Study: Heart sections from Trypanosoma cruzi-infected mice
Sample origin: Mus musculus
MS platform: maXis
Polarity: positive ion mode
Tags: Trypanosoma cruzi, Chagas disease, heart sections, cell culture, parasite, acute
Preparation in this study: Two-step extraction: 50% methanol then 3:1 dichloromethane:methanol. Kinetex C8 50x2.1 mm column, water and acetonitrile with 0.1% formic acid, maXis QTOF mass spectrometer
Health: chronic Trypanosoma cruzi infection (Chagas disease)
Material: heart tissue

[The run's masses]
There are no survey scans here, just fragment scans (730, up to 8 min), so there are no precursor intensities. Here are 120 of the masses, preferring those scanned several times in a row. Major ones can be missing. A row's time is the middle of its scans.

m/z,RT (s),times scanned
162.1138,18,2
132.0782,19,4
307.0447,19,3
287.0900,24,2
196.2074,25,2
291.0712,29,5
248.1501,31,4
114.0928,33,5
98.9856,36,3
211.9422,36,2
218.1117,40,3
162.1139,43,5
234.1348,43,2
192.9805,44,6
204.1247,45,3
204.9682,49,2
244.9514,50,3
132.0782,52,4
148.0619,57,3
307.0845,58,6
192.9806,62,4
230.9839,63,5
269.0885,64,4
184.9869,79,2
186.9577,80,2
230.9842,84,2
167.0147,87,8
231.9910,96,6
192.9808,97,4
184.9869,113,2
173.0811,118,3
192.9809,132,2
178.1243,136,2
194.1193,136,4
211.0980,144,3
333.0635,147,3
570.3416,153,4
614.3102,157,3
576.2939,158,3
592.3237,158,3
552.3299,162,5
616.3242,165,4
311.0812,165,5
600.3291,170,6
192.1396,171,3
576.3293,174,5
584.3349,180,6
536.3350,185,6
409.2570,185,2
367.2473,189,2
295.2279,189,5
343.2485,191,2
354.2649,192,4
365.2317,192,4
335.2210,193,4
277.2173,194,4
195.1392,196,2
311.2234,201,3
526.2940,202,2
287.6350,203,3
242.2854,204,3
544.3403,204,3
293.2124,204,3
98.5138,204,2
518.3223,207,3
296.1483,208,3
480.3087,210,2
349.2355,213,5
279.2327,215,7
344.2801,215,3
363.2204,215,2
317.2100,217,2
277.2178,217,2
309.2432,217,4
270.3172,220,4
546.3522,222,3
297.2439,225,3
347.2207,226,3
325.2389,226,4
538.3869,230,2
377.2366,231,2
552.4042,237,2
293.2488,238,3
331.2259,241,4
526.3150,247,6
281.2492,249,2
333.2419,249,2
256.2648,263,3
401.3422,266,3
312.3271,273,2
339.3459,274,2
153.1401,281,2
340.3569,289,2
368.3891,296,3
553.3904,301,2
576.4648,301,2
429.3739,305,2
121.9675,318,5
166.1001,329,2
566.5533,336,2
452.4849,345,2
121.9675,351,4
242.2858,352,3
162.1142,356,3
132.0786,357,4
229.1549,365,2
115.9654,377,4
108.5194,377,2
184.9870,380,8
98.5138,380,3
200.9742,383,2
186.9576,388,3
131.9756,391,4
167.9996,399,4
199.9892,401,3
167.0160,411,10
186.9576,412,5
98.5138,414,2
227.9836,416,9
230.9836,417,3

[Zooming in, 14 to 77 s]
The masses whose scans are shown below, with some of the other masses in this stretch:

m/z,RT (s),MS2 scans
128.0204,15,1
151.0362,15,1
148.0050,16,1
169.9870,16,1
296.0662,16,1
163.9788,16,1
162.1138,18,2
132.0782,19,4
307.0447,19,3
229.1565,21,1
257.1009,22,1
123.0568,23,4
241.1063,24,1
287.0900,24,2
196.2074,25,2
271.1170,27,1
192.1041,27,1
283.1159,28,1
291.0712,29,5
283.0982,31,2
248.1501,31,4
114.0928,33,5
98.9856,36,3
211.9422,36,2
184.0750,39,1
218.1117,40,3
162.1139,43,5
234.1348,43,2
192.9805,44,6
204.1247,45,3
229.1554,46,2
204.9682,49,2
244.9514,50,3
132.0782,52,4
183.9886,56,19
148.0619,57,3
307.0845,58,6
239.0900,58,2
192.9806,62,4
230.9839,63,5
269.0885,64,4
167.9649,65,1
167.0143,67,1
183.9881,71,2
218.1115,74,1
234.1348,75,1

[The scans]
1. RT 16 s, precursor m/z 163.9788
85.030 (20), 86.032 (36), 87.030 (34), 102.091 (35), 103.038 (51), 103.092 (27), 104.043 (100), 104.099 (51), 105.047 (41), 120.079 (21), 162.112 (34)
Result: Not annotated.

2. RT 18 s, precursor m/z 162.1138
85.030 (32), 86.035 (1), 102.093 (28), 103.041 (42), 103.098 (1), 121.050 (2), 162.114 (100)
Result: Composition C7H16NO3+; not identified further. (p = 1.00).
Annotated peaks:
85.030: C4H5O2+
102.093: C5H12NO+ (loss of C2H4O2)
162.114: C7H16NO3+ precursor

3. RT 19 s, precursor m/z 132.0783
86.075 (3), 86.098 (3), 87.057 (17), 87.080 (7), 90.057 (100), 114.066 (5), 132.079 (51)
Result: Losses from the precursor: CH3NO to 87.057. Fragments with one fitting formula: 90.057 C3H8NO2+, 87.057 C3H7N2O+. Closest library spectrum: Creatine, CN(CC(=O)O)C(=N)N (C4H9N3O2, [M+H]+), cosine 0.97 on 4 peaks; too weak to name it.

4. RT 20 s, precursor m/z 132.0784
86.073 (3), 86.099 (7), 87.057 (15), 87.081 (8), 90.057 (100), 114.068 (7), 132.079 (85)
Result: Losses from the precursor: CH3NO to 87.057. Fragments with one fitting formula: 90.057 C3H8NO2+.

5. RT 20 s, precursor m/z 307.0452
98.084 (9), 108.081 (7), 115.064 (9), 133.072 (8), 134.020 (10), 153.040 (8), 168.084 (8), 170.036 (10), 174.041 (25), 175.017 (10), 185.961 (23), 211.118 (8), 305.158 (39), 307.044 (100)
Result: Unknown.

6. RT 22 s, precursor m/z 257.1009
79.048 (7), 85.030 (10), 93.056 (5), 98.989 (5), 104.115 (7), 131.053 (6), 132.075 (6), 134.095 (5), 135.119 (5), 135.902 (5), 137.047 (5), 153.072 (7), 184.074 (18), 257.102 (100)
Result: Unknown.

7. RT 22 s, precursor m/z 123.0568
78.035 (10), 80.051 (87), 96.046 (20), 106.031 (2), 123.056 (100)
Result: Best ion formula, uncertain: C4H12O2P+. May be an in-source fragment. Some main peaks are unassigned, so the spectrum may be mixed.

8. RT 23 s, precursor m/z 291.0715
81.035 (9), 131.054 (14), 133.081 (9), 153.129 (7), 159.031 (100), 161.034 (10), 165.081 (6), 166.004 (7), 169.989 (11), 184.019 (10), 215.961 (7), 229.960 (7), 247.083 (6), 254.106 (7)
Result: Tentatively Inosine, O=c1nc[nH]c2c1ncn2C1OC(CO)C(O)C1O (C10H12N4O5, [M+Na]+). (p = 0.69). Class: Purine nucleosides. This scan alone may not settle the call.
Annotated peaks:
81.035: C5H5O+
247.083: C9H12N4NaO3+ (loss of CO2)
Ranked candidates for C10H12N4O5 [M+Na]+:
Inosine, O=c1nc[nH]c2c1ncn2C1OC(CO)C(O)C1O, p=69%
Allopurinol riboside, OCC1OC(n2ncc3c(O)ncnc32)C(O)C1O, p=4%
other, p=27%

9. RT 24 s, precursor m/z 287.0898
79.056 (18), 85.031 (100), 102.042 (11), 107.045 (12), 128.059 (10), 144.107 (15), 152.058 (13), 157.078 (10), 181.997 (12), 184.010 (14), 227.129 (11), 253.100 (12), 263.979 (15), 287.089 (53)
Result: Not annotated.

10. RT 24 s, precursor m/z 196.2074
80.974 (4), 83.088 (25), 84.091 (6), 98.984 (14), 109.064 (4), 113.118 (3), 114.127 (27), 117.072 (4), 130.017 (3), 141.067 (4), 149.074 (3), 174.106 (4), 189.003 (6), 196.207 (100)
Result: [M+H]+ of C13H25N, probably N,N-Dicyclohexylmethylamine, CN(C1CCCCC1)C1CCCCC1.

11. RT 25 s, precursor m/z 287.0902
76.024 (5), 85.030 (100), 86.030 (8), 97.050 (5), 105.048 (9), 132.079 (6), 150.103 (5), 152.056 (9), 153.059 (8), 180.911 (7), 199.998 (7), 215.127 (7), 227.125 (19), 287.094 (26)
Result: Fragments with one fitting formula: 97.050 C3H5N4+, 85.030 C4H5O2+.

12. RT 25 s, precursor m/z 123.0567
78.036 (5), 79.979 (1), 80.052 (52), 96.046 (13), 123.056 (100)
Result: Composition C6H7N2O+; not identified further. This scan alone may not settle the call.

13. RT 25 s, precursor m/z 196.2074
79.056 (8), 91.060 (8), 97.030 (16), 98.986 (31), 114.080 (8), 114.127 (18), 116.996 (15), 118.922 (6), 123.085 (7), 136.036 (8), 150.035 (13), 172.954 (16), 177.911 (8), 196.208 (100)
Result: Unassigned.

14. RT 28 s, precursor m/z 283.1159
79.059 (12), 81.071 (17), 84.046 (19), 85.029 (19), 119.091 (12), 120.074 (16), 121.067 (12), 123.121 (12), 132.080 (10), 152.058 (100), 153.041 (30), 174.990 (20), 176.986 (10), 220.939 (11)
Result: Fragments with one fitting formula: 85.029 C4H5O2+, 81.071 C6H9+.

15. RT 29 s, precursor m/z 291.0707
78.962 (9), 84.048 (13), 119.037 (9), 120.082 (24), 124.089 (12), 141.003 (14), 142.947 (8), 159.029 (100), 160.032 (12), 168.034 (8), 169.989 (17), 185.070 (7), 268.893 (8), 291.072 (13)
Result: Tentatively Inosine, O=c1nc[nH]c2c1ncn2C1OC(CO)C(O)C1O (C10H12N4O5, [M+Na]+). (p = 0.67). Class: Purine nucleosides. This scan alone may not settle the call.
Annotated peaks:
120.082: C8H10N+ (loss of C2H2N3NaO5)
185.070: C9H10N2NaO+ (loss of CH2N2O4)
291.072: C10H12N4NaO5+ precursor
Ranked candidates for C10H12N4O5 [M+Na]+:
Inosine, O=c1nc[nH]c2c1ncn2C1OC(CO)C(O)C1O, p=67%
Allopurinol riboside, OCC1OC(n2ncc3c(O)ncnc32)C(O)C1O, p=3%
other, p=30%

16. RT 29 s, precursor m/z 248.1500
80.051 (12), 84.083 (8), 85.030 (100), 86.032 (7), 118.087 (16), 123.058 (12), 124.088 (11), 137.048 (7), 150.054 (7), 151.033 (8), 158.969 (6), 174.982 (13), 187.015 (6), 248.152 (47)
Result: Best ion formula, uncertain: C11H22NO5+. Some main peaks are unassigned, so the spectrum may be mixed.

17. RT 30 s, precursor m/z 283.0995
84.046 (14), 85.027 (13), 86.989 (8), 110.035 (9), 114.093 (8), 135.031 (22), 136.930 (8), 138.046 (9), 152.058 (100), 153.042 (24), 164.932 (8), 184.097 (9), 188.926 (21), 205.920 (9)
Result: Fragments with one fitting formula: 84.046 C4H6NO+.

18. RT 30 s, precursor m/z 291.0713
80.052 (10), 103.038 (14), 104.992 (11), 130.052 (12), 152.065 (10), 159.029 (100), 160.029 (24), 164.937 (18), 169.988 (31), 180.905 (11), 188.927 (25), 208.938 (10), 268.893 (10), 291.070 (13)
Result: Composition C10H12N4NaO5+; not identified further. This scan alone may not settle the call.

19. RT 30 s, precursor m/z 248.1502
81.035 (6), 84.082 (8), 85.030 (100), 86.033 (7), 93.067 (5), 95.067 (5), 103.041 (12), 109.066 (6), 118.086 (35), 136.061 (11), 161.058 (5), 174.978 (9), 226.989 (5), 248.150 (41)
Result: Tentatively the lipid CAR 4:0;O (C11H21NO5, [M+H]+). (p = 0.54).
Annotated peaks:
81.035: C5H5O+
84.082: C5H10N+ (loss of C6H12O5)
85.030: C4H5O2+ (loss of C7H17NO3)
109.066: C7H9O+
118.086: C5H12NO2+ (loss of C6H10O3)
136.061: C4H10NO4+ (loss of C7H12O)
248.150: C11H22NO5+ precursor

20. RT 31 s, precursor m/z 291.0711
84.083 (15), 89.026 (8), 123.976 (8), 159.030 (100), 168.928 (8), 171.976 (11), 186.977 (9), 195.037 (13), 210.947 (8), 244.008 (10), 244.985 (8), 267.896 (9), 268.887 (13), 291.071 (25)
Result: Tentatively Inosine, O=c1nc[nH]c2c1ncn2C1OC(CO)C(O)C1O (C10H12N4O5, [M+Na]+). (p = 0.68). Class: Purine nucleosides. This scan alone may not settle the call.
Annotated peaks:
195.037: C6H8N2NaO4+ (loss of C4H4N2O)
291.071: C10H12N4NaO5+ precursor
Ranked candidates for C10H12N4O5 [M+Na]+:
Inosine, O=c1nc[nH]c2c1ncn2C1OC(CO)C(O)C1O, p=68%
Allopurinol riboside, OCC1OC(n2ncc3c(O)ncnc32)C(O)C1O, p=4%
other, p=28%

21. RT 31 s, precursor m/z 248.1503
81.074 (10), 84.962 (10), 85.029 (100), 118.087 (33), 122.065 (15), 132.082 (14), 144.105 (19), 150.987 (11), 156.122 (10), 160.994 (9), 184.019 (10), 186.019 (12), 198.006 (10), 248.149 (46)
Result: Tentatively the lipid CAR 4:0;O (C11H21NO5, [M+H]+). (p = 0.56).
Annotated peaks:
85.029: C4H5O2+ (loss of C7H17NO3)
118.087: C5H12NO2+ (loss of C6H10O3)
132.082: C9H10N+
248.149: C11H22NO5+ precursor

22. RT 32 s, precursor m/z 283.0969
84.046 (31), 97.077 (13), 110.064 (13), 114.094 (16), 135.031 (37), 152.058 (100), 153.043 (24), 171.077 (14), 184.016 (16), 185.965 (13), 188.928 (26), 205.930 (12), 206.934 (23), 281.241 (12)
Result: Fragments with one fitting formula: 97.077 C5H9N2+, 84.046 C4H6NO+.

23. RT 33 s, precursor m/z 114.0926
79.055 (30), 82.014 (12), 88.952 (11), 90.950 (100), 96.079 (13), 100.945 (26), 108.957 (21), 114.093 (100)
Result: Best ion formula, uncertain: C6H12NO+. Another ion of the same compound would help confirm this.

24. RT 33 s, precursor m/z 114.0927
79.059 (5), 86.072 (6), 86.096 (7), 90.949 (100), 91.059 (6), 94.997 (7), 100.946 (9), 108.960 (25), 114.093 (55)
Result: Best ion formula, uncertain: C6H12NO+. This scan alone may not settle the call. Some main peaks are unassigned, so the spectrum may be mixed.

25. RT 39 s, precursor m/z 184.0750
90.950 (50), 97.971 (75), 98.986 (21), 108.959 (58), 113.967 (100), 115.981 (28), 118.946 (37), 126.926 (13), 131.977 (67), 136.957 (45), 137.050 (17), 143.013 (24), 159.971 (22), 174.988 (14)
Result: Best ion formula, uncertain: C5H15NO4P+. This scan alone may not settle the call. Some main peaks are unassigned, so the spectrum may be mixed.

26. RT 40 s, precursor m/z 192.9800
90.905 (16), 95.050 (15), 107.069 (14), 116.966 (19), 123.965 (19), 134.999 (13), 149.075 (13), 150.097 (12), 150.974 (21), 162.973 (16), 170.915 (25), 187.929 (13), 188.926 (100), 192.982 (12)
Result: Not annotated.

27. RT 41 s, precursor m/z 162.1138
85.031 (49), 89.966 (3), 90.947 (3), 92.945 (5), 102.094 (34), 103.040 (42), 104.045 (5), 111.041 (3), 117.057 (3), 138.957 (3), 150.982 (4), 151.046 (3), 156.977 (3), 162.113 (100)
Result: Best ion formula, uncertain: C7H16NO3+. This scan alone may not settle the call.

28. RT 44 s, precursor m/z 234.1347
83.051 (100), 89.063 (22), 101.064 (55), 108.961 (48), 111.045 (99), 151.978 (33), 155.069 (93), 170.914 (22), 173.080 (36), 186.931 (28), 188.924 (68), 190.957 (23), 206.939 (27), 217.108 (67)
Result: Best ion formula, uncertain: C10H20NO5+. Some main peaks are unassigned, so the spectrum may be mixed.

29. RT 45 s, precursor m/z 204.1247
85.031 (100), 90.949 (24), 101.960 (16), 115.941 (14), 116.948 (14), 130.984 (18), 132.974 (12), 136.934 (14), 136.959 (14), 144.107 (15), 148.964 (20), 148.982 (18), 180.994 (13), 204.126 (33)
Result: Composition C9H18NO4+; not identified further. This scan alone may not settle the call. Some main peaks are unassigned, so the spectrum may be mixed.

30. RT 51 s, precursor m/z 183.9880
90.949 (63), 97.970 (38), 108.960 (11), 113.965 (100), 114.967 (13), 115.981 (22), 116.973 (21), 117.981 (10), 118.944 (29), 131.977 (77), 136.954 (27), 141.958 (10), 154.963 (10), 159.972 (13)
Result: Likely inorganic or metal-containing ion. (p = 0.80)

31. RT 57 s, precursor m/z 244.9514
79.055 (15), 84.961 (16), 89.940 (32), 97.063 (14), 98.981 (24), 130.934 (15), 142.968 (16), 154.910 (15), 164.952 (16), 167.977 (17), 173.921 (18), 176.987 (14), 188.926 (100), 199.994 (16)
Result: Not annotated.

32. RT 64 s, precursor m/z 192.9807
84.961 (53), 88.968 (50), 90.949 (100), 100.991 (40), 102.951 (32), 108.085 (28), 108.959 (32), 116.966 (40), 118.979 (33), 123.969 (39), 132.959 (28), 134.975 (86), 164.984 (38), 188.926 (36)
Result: Likely inorganic or metal-containing ion. This scan alone may not settle the call. (p = 0.78)

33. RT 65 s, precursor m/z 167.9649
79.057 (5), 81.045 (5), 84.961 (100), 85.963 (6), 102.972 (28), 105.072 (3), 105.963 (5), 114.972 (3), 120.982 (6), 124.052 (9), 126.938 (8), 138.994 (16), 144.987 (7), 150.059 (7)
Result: Likely inorganic or metal-containing ion. (p = 0.80)

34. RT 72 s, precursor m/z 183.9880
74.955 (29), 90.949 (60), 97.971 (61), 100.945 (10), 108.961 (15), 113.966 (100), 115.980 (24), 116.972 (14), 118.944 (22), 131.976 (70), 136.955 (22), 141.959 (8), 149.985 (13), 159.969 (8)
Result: Likely inorganic or metal-containing ion. (p = 0.80)

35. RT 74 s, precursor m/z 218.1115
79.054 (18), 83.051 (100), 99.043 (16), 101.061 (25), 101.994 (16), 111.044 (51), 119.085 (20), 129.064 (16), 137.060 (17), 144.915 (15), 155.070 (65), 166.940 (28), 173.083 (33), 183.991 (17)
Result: No confident match or formula.

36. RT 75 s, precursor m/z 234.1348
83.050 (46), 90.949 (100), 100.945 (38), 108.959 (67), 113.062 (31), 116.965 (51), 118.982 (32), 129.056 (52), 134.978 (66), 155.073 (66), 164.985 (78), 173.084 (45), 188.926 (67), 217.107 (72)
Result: Best ion formula, uncertain: C10H20NO5+. Some main peaks are unassigned, so the spectrum may be mixed.

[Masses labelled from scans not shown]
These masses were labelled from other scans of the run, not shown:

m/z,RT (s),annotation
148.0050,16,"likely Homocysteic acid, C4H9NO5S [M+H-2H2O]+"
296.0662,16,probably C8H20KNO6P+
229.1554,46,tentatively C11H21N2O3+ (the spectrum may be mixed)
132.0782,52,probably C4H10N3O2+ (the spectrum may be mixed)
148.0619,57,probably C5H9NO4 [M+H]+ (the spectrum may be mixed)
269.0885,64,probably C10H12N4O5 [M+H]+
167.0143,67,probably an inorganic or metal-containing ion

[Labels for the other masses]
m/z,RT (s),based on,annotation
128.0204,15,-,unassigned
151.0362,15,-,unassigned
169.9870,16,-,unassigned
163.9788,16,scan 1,unassigned
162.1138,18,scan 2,C7H16NO3+
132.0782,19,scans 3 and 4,unassigned
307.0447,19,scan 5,unassigned
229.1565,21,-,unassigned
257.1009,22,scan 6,unassigned
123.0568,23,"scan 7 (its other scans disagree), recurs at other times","tentatively C4H12O2P+ (the spectrum may be mixed) (perhaps background, or a peak's tail)"
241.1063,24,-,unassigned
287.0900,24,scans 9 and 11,unassigned
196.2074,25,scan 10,"likely N,N-Dicyclohexylmethylamine, C13H25N [M+H]+, usually a lab contaminant"
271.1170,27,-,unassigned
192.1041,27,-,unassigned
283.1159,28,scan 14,unassigned
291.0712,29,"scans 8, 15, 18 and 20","tentatively Inosine, C10H12N4O5 [M+Na]+"
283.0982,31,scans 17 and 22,unassigned
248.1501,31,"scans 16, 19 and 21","tentatively CAR 4:0;O, C11H21NO5 [M+H]+"
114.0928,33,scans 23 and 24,tentatively C6H12NO+
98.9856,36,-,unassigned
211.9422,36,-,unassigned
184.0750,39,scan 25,tentatively C5H15NO4P+ (the spectrum may be mixed)
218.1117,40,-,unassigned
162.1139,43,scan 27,tentatively C7H16NO3+
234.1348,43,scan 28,tentatively C10H20NO5+ (the spectrum may be mixed)
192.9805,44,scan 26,unassigned
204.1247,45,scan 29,probably C9H18NO4+ (the spectrum may be mixed)
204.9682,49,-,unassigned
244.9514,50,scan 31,unassigned
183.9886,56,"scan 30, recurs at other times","probably an inorganic or metal-containing ion (perhaps background, or a peak's tail)"
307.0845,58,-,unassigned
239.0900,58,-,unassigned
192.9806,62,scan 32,probably an inorganic or metal-containing ion
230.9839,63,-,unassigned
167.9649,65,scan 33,probably an inorganic or metal-containing ion
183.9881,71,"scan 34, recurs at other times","probably an inorganic or metal-containing ion (perhaps background, or a peak's tail)"
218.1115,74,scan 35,unassigned
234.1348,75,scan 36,tentatively C10H20NO5+ (the spectrum may be mixed)